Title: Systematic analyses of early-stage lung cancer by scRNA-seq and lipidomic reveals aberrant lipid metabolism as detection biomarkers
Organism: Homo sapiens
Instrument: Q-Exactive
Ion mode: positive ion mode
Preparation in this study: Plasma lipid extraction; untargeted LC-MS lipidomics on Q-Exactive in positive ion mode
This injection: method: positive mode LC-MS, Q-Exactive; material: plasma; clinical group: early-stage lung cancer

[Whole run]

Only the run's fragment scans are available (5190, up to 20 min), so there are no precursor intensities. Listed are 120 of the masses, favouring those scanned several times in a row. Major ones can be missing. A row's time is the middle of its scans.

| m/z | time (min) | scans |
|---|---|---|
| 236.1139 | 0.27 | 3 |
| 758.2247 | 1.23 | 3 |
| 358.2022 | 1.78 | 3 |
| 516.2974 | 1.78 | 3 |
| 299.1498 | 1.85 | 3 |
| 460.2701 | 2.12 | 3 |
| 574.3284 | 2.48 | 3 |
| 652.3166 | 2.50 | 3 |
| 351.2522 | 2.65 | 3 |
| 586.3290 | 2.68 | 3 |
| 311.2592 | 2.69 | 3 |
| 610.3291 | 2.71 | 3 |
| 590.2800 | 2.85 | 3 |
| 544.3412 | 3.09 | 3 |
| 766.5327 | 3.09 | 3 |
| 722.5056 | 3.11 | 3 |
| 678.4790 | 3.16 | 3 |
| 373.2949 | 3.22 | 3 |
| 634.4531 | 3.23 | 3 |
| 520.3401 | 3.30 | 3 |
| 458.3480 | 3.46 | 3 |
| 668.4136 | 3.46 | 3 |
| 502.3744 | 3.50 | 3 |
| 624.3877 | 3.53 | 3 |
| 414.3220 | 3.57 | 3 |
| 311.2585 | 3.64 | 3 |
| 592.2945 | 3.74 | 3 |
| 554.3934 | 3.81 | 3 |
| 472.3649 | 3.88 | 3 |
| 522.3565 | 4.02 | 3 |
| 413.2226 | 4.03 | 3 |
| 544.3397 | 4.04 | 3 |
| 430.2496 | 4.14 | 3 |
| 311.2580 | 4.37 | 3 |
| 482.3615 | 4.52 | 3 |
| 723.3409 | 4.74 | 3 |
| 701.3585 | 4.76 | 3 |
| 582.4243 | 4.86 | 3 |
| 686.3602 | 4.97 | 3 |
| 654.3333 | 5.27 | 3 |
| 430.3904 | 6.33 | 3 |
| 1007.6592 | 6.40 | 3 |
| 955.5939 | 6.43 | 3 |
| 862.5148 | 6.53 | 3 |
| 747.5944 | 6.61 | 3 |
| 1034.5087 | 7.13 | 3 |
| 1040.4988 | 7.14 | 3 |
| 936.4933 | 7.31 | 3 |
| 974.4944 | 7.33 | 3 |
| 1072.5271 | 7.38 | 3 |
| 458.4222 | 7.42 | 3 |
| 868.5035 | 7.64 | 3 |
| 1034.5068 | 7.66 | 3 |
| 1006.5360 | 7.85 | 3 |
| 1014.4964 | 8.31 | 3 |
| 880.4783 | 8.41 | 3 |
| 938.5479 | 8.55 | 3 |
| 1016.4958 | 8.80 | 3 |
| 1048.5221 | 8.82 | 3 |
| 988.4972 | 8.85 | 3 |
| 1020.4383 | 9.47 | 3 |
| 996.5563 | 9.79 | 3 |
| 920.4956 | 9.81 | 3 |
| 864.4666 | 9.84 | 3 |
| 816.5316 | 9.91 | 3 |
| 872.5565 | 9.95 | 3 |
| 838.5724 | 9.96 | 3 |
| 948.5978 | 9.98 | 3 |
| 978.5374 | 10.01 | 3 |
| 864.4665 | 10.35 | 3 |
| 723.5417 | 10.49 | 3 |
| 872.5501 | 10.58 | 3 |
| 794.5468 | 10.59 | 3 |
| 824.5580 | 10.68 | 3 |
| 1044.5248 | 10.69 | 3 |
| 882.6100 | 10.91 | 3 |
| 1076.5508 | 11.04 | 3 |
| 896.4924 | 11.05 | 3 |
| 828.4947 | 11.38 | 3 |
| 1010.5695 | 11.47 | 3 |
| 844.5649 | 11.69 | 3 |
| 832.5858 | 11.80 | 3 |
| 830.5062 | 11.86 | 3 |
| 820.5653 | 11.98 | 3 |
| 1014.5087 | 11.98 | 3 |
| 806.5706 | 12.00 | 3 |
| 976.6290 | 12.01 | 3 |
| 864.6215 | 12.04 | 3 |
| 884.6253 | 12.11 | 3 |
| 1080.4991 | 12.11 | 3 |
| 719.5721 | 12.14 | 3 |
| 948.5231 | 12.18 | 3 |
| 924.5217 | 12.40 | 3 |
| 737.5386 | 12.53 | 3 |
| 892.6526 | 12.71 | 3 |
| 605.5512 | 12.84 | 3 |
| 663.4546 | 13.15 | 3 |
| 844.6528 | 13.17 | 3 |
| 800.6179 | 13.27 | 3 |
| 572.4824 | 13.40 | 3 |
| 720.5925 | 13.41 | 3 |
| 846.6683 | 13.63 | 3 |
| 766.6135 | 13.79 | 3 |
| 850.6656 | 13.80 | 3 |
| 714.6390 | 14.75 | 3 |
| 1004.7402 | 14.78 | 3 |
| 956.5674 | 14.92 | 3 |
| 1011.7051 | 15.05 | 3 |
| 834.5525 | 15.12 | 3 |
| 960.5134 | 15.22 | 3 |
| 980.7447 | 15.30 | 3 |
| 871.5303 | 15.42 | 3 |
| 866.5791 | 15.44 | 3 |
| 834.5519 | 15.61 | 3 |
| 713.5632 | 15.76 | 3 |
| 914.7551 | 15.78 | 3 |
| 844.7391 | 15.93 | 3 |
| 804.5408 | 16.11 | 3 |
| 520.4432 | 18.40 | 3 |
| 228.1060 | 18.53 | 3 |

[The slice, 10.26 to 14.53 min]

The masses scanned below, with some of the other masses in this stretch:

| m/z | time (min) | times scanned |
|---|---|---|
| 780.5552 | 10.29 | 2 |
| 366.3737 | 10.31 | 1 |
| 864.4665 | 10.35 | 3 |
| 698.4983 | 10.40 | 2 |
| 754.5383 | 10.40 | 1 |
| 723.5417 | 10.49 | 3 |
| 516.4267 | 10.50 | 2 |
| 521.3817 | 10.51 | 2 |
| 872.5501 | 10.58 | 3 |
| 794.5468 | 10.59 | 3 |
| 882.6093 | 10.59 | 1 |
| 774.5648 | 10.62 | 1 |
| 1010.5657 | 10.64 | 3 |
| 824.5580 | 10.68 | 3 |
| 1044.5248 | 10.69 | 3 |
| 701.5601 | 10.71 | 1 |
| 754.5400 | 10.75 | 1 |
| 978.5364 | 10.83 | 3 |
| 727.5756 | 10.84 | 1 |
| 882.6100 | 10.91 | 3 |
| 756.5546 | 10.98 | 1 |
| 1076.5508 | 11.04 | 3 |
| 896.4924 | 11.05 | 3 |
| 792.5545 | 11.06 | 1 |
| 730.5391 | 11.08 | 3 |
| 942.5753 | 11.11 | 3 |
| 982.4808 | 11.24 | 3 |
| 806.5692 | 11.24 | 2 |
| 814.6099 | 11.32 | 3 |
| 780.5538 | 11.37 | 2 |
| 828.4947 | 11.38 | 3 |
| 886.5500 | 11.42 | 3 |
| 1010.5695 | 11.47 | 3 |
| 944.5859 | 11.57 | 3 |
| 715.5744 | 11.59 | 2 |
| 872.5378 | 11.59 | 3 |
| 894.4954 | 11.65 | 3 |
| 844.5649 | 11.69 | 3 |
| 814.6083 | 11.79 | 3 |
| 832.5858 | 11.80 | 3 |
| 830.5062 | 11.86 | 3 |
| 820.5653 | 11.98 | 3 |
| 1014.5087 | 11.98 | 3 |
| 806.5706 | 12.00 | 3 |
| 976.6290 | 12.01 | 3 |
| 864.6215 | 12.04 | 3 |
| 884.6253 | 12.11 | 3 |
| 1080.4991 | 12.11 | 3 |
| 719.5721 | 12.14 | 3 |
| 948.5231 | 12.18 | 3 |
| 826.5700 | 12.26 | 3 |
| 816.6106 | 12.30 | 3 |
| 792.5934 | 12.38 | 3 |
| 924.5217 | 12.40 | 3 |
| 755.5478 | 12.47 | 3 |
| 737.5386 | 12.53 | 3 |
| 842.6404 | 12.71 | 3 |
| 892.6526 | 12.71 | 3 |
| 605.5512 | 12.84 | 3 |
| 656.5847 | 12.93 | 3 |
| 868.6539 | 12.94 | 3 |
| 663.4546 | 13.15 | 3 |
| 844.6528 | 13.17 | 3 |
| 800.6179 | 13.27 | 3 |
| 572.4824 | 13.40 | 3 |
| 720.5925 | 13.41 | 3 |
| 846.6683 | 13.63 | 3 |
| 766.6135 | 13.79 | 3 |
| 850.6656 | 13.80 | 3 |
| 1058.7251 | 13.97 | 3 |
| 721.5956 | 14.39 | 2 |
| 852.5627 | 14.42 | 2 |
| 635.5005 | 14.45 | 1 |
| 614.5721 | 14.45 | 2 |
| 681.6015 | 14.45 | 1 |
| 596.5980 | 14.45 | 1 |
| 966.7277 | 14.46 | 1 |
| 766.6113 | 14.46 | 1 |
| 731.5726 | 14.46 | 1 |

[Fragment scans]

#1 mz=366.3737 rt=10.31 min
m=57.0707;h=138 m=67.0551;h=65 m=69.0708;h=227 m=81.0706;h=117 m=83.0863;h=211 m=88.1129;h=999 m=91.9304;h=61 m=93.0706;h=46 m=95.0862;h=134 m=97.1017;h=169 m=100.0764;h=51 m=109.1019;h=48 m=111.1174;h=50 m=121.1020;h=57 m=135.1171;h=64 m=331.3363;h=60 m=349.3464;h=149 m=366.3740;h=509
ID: The ion is C24H48NO+. Estimated probability 1.00.
Fragment ions: 366.3740: precursor; 349.3464: C24H45O+; 331.3363: C24H43+; 135.1171: C10H15+; 121.1020: C9H13+; 111.1174: C8H15+; 109.1019: C8H13+; 100.0764: C5H10NO+; 97.1017: C7H13+; 95.0862: C7H11+; 93.0706: C7H9+; 88.1129: C5H14N+; 83.0863: C6H11+; 81.0706: C6H9+; 69.0708: C5H9+; 67.0551: C5H7+; 57.0707: C4H9+

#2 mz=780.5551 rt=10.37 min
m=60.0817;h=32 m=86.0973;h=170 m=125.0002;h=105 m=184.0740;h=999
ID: phosphatidylcholine; PC 36:5; C44H78NO8P; [M+H]+.
Fragment ions: 125.0002: C2H6O4P+; 86.0973: C5H12N+

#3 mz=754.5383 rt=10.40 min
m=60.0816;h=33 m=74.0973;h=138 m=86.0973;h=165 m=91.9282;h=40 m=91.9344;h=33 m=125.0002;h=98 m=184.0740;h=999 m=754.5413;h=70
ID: Fragments are those of a phosphatidylcholine. Mass fits PC 34:4, C42H76NO8P, as [M+H]+. Only the total of carbons and double bonds is known.
Fragment ions: 754.5413: precursor; 125.0002: C2H6O4P+; 86.0973: C5H12N+; 74.0973: C4H12N+

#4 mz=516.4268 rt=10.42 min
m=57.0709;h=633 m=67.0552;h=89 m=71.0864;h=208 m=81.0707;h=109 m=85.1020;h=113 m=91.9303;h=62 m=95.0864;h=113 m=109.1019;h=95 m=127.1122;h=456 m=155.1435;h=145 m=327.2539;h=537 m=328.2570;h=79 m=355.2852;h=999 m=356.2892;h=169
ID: Likely formula C29H54O6 ([M+NH4]+, ion C29H58NO6+). Estimated probability 0.98. Likely class: Glycerolipids.
Fragment ions: 355.2852: C21H39O4+; 327.2539: C19H35O4+; 155.1435: C10H19O+; 127.1122: C8H15O+; 109.1019: C8H13+; 95.0864: C7H11+; 85.1020: C6H13+; 81.0707: C6H9+; 71.0864: C5H11+; 67.0552: C5H7+; 57.0709: C4H9+

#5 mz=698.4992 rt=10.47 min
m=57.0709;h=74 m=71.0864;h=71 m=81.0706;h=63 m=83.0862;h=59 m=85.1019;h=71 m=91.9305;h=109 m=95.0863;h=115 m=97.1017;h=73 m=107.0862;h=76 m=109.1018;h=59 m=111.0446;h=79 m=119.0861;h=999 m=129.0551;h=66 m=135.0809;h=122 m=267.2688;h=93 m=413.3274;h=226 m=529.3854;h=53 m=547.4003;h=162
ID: Likely formula C42H64O7 ([M+NH4]+, ion C42H68NO7+). Estimated probability 0.91.
Fragment ions: 547.4003: C33H55O6+; 413.3274: C24H45O5+; 267.2688: C18H35O+; 135.0809: C9H11O+; 129.0551: C6H9O3+; 119.0861: C9H11+; 111.0446: C6H7O2+; 109.1018: C8H13+; 107.0862: C8H11+; 97.1017: C7H13+; 95.0863: C7H11+; 85.1019: C6H13+; 83.0862: C6H11+; 81.0706: C6H9+; 71.0864: C5H11+; 57.0709: C4H9+
Structure candidates for C42H64O7 [M+NH4]+, most likely first: CCCCCCCCCCCCCCCCCC(=O)OCC(O)C1OC(c2ccc(C)c(C)c2)OC2COC(c3ccc(C)c(C)c3)OC21: 47%; none of these: 53%

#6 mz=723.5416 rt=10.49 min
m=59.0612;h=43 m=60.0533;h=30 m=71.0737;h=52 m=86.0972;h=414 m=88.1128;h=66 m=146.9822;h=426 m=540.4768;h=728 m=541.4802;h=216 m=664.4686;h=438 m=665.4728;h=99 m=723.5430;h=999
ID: Lipid SM 34:2;O2 (C39H77N2O6P, [M+Na]+); chains and positions are not fixed. Estimated probability 0.96.
Fragment ions: 723.5430: precursor; 664.4686: C36H68NNaO6P+; 88.1128: C5H14N+; 86.0972: C5H12N+; 59.0612: C2H7N2+

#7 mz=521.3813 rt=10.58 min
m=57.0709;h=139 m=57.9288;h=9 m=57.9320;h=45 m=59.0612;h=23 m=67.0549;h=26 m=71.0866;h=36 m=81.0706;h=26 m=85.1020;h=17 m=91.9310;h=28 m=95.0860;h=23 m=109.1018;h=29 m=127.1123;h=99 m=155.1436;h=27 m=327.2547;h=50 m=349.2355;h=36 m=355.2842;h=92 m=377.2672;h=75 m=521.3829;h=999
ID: Elutes with scan 4, and together they fit one molecule, C29H54O6, as [M+NH4]+ there and [M+Na]+ here. So this ion is probably C29H54NaO6+.
Fragment ions: 521.3829: precursor; 377.2672: C21H38NaO4+; 349.2355: C19H34NaO4+; 155.1436: C10H19O+; 127.1123: C8H15O+; 109.1018: C8H13+; 95.0860: C7H11+; 85.1020: C6H13+; 81.0706: C6H9+; 71.0866: C5H11+; 67.0549: C5H7+; 57.0709: C4H9+

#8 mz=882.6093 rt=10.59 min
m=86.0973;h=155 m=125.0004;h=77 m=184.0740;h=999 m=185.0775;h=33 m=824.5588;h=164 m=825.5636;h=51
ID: Likely formula C52H84NO8P ([M+H]+, ion C52H85NO8P+). Estimated probability 0.97.
Fragment ions: 824.5588: C49H79NO7P+; 125.0004: C2H6O4P+; 86.0973: C5H12N+

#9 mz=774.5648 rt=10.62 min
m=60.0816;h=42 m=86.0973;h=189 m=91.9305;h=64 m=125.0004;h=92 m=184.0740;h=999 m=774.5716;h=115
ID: The ion is C42H81NO9P+. Estimated probability 0.95. Likely class: Glycerophospholipids.
Fragment ions: 774.5716: precursor; 125.0004: C2H6O4P+; 86.0973: C5H12N+; 60.0816: C3H10N+

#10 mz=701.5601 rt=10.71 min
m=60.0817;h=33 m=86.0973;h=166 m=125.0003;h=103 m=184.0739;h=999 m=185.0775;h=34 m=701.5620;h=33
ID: SM 34:2;O2, C39H77N2O6P, [M+H]+; sphingomyelin by its class-specific fragments. Only the total of carbons and double bonds is known.
Fragment ions: 701.5620: precursor; 125.0003: C2H6O4P+; 86.0973: C5H12N+

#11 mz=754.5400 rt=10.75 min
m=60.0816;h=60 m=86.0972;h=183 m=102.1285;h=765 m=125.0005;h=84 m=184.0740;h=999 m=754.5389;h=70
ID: [M+H]+ of PC 34:4, C42H76NO8P (rule-based lipid annotation). Sum composition; the individual chains are not resolved.
Fragment ions: 754.5389: precursor; 125.0005: C2H6O4P+; 102.1285: C6H16N+; 86.0972: C5H12N+; 60.0816: C3H10N+

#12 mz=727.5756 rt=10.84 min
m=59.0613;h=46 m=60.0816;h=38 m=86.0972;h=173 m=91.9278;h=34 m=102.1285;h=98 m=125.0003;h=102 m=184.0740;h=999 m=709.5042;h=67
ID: [M+H]+ of SM 36:3;O2, C41H79N2O6P (rule-based lipid annotation). Sum composition; the individual chains are not resolved.
Fragment ions: 125.0003: C2H6O4P+; 102.1285: C6H16N+; 86.0972: C5H12N+; 59.0613: C2H7N2+

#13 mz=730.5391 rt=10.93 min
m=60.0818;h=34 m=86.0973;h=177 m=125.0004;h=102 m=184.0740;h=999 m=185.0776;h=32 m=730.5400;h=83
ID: Fragments are those of a phosphatidylcholine. Mass fits PC 32:2, C40H76NO8P, as [M+H]+.
Fragment ions: 730.5400: precursor; 125.0004: C2H6O4P+; 86.0973: C5H12N+

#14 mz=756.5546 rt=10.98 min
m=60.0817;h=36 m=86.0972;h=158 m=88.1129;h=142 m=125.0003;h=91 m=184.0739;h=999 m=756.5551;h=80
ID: PC 34:3, C42H78NO8P, [M+H]+; phosphatidylcholine by its class-specific fragments. Sum composition; the individual chains are not resolved.
Fragment ions: 756.5551: precursor; 125.0003: C2H6O4P+; 88.1129: C5H14N+; 86.0972: C5H12N+

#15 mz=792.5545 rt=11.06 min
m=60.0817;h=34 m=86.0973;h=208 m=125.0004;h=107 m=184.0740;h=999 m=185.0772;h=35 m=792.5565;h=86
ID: The ion is C45H79NO8P+. Estimated probability 0.99. Likely class: Glycerophospholipids.
Fragment ions: 792.5565: precursor; 125.0004: C2H6O4P+; 86.0973: C5H12N+

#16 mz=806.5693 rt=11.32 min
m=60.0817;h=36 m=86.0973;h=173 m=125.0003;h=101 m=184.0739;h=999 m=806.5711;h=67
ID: PC 38:6, C46H80NO8P, [M+H]+; phosphatidylcholine by its class-specific fragments. Only the total of carbons and double bonds is known.
Fragment ions: 806.5711: precursor; 125.0003: C2H6O4P+; 86.0973: C5H12N+

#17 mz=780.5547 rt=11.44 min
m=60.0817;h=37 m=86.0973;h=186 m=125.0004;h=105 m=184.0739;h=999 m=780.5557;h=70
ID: Fragments are those of a phosphatidylcholine. Mass fits PC 36:5, C44H78NO8P, as [M+H]+.
Fragment ions: 780.5557: precursor; 125.0004: C2H6O4P+; 86.0973: C5H12N+

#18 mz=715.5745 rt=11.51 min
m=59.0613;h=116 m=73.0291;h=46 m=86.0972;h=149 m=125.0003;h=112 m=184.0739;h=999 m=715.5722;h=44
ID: Level 3: SM 35:2;O2 | C40H79N2O6P | [M+H]+. Only the total of carbons and double bonds is known.
Fragment ions: 715.5722: precursor; 125.0003: C2H6O4P+; 86.0972: C5H12N+; 73.0291: C3H5O2+; 59.0613: C2H7N2+

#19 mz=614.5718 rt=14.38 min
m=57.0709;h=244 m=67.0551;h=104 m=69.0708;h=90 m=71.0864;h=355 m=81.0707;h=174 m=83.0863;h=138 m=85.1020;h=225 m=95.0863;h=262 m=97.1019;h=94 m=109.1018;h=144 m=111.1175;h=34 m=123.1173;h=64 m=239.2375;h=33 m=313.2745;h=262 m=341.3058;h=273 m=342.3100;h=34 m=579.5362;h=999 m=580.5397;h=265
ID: DG 16:0_18:0, C37H72O5, [M+NH4]+; diacylglycerol by its class-specific fragments.
Fragment ions: 579.5362: C37H71O4+; 341.3058: C21H41O3+; 313.2745: C19H37O3+; 123.1173: C9H15+; 109.1018: C8H13+; 97.1019: C7H13+; 95.0863: C7H11+; 85.1020: C6H13+; 83.0863: C6H11+; 81.0707: C6H9+; 71.0864: C5H11+; 69.0708: C5H9+; 67.0551: C5H7+; 57.0709: C4H9+

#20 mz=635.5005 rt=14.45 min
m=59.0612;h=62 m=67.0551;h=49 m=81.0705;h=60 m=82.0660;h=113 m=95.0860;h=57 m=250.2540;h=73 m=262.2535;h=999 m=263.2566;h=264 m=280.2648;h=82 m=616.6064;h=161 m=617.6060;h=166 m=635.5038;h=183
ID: Appears at about the same time as scan 19, and the two masses fit one molecule, C37H72O5, as [M+NH4]+ there and [M+K]+ here. So this ion is probably C37H72KO5+.

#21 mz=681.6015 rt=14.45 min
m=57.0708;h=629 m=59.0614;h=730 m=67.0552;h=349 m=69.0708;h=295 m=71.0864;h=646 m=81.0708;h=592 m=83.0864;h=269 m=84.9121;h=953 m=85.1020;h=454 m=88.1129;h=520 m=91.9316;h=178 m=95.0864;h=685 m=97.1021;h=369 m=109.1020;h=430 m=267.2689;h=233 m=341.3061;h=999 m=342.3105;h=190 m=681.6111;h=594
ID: Tentative composition C42H81O6+. Estimated probability 0.75.
Fragment ions: 681.6111: precursor; 341.3061: C21H41O3+; 267.2689: C18H35O+; 109.1020: C8H13+; 97.1021: C7H13+; 95.0864: C7H11+; 85.1020: C6H13+; 83.0864: C6H11+; 81.0708: C6H9+; 71.0864: C5H11+; 69.0708: C5H9+; 67.0552: C5H7+; 57.0708: C4H9+

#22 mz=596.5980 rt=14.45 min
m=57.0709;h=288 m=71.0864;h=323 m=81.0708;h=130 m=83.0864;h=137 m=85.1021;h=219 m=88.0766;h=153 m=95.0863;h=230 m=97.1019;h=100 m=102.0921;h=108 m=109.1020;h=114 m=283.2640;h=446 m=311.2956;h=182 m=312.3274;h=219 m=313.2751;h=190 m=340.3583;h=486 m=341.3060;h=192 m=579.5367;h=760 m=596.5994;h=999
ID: Tentative composition C38H78NO3+. A better scan would help confirm this. Estimated probability 0.84.
Fragment ions: 596.5994: precursor; 341.3060: C21H41O3+; 340.3583: C22H46NO+; 313.2751: C19H37O3+; 312.3274: C20H42NO+; 311.2956: C20H39O2+; 283.2640: C18H35O2+; 109.1020: C8H13+; 102.0921: C5H12NO+; 97.1019: C7H13+; 95.0863: C7H11+; 88.0766: C4H10NO+; 85.1021: C6H13+; 83.0864: C6H11+; 81.0708: C6H9+; 71.0864: C5H11+; 57.0709: C4H9+
Structure candidates for C38H77NO3 [M+H]+, most likely first: N-dotriacontyl-5,6-dihydroxyhexanamide, CCCCCCCCCCCCCCCCCCCCCCCCCCCCCCCCNC(=O)CCCC(O)CO: 5%; N-(16,18-dihydroxyoctadecyl)icosanamide, CCCCCCCCCCCCCCCCCCCC(=O)NCCCCCCCCCCCCCCCC(O)CCO: 5%; none of these: 90%

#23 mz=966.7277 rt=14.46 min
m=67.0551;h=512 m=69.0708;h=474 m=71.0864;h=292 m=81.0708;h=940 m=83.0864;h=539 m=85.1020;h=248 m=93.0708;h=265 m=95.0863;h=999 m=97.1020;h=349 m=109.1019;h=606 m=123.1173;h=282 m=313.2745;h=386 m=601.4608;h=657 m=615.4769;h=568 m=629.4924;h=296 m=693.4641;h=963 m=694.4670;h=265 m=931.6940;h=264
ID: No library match. No formula scored well. Mass differences fit H2O + NH3 to 931.6940. By mass alone: 123.1173 C9H15+, 109.1019 C8H13+, 97.1020 C7H13+, 95.0863 C7H11+, 93.0708 C7H9+, 85.1020 C6H13+, 83.0864 C6H11+, 81.0708 C6H9+, 71.0864 C5H11+, 69.0708 C5H9+, 67.0551 C5H7+.

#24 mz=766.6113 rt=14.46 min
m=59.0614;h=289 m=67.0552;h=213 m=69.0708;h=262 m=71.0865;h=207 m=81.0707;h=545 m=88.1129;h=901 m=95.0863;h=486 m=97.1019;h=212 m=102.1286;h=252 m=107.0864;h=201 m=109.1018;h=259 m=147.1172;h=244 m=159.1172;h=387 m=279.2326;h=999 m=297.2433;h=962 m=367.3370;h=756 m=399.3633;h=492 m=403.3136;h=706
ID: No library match. No formula scored well. By mass alone: 109.1018 C8H13+, 107.0864 C8H11+, 102.1286 C6H16N+, 97.1019 C7H13+, 95.0863 C7H11+, 88.1129 C5H14N+, 81.0707 C6H9+, 71.0865 C5H11+, 69.0708 C5H9+, 67.0552 C5H7+, 59.0614 C2H7N2+.

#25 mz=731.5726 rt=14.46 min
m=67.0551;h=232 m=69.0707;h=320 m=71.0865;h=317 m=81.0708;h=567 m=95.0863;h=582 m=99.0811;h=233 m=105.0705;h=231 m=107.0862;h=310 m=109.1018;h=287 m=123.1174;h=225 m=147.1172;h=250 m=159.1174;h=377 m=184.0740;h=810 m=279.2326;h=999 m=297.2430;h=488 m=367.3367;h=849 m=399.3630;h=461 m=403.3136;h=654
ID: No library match. Formula candidates: C40H80N2O7P+, score 0.23; C45H80O5P+, score 0.09. By mass alone: 159.1174 C12H15+, 147.1172 C11H15+, 123.1174 C9H15+, 109.1018 C8H13+, 107.0862 C8H11+, 105.0705 C8H9+, 95.0863 C7H11+, 81.0708 C6H9+, 71.0865 C5H11+, 69.0707 C5H9+, 67.0551 C5H7+.

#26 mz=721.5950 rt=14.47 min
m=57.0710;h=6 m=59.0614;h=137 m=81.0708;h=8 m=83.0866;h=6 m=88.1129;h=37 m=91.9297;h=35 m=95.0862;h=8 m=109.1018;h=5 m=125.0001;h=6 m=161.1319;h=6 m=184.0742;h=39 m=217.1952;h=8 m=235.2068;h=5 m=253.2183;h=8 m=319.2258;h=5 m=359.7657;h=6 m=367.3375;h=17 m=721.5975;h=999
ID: The ion is C42H82NaO7+. This ion alone may not settle the call.

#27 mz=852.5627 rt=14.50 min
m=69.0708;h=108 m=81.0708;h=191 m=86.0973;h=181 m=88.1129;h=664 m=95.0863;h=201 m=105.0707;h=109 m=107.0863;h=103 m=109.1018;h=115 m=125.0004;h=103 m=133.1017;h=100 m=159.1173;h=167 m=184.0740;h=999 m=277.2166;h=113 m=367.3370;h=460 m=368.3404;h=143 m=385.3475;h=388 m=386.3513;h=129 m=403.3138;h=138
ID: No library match. No formula scored well. By mass alone: 133.1017 C10H13+, 109.1018 C8H13+, 107.0863 C8H11+, 105.0707 C8H9+, 95.0863 C7H11+, 88.1129 C5H14N+, 86.0973 C5H12N+, 81.0708 C6H9+, 69.0708 C5H9+.

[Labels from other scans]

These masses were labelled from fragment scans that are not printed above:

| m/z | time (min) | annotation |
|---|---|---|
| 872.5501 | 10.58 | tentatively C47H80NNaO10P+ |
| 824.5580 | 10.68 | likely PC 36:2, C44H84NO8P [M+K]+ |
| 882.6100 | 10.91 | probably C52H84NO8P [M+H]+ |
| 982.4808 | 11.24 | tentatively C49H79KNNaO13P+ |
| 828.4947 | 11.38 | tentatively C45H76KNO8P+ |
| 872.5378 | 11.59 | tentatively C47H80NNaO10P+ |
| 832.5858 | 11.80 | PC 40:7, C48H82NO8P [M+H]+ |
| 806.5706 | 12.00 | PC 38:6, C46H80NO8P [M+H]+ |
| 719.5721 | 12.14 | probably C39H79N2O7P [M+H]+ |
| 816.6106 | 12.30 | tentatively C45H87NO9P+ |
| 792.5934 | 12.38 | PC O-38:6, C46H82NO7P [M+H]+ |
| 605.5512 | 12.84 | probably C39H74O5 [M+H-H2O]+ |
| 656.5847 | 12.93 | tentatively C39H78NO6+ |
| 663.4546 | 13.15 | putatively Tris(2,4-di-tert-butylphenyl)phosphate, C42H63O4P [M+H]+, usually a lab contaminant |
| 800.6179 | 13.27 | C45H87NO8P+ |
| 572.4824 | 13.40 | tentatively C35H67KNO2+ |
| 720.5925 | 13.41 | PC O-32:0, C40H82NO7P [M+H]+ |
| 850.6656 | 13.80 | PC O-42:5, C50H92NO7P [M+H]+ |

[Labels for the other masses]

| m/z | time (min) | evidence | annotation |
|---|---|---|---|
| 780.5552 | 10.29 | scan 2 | PC 36:5, C44H78NO8P [M+H]+ |
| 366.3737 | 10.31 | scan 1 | C24H48NO+ |
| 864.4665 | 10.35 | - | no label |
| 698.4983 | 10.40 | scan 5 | probably C42H64O7 [M+NH4]+ |
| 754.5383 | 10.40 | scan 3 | PC 34:4, C42H76NO8P [M+H]+ |
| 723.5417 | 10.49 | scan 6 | SM 34:2;O2, C39H77N2O6P [M+Na]+ |
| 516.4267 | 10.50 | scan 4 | probably C29H54O6 [M+NH4]+ |
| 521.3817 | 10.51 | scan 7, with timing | probably [M+Na]+ of the molecule that gives 516.4267 (C29H54O6) |
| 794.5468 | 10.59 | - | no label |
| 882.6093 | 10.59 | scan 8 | probably C52H84NO8P [M+H]+ |
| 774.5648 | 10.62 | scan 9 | C42H81NO9P+ |
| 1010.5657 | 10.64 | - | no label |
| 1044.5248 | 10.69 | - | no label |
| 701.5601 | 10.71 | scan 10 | SM 34:2;O2, C39H77N2O6P [M+H]+ |
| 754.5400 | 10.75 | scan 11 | PC 34:4, C42H76NO8P [M+H]+ |
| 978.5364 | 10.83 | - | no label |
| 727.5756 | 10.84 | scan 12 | SM 36:3;O2, C41H79N2O6P [M+H]+ |
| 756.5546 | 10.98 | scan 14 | PC 34:3, C42H78NO8P [M+H]+ |
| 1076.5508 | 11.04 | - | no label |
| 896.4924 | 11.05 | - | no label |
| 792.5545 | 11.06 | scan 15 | C45H79NO8P+ |
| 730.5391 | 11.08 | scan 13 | PC 32:2, C40H76NO8P [M+H]+ |
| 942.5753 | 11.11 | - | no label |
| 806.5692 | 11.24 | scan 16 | PC 38:6, C46H80NO8P [M+H]+ |
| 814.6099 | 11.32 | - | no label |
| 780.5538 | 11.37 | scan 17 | PC 36:5, C44H78NO8P [M+H]+ |
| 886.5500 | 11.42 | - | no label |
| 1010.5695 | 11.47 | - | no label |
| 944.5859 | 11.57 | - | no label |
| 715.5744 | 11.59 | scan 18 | SM 35:2;O2, C40H79N2O6P [M+H]+ |
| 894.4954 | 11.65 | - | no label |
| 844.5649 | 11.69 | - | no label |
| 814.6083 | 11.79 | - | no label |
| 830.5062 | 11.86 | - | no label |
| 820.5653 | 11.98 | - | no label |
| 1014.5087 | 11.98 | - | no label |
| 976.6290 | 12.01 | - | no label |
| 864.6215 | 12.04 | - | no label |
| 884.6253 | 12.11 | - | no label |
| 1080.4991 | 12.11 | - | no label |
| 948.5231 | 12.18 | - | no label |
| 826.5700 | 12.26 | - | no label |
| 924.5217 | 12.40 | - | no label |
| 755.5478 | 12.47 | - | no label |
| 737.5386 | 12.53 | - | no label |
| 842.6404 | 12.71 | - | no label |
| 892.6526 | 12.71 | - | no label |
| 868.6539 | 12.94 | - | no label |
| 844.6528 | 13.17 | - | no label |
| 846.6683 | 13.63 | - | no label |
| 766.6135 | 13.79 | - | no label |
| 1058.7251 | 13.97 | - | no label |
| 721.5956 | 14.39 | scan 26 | probably C42H82NaO7+ |
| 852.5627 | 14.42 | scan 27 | no label |
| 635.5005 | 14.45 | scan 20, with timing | probably [M+K]+ of the molecule that gives 614.5721 (DG 16:0_18:0) |
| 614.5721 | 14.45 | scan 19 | DG 16:0_18:0, C37H72O5 [M+NH4]+ |
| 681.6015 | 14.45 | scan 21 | tentatively C42H81O6+ |
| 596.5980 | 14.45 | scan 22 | tentatively C38H78NO3+ |
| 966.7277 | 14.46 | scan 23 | no label |
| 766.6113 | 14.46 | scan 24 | no label |
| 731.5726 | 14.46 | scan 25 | no label |

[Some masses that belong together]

- At 10.50 min, 2 masses probably come from one molecule, C29H54O6: 516.4267 [M+NH4]+ and 521.3817 [M+Na]+.
- At 14.45 min, 2 masses probably come from one molecule, DG 16:0_18:0 (C37H72O5): 614.5721 [M+NH4]+ and 635.5005 [M+K]+.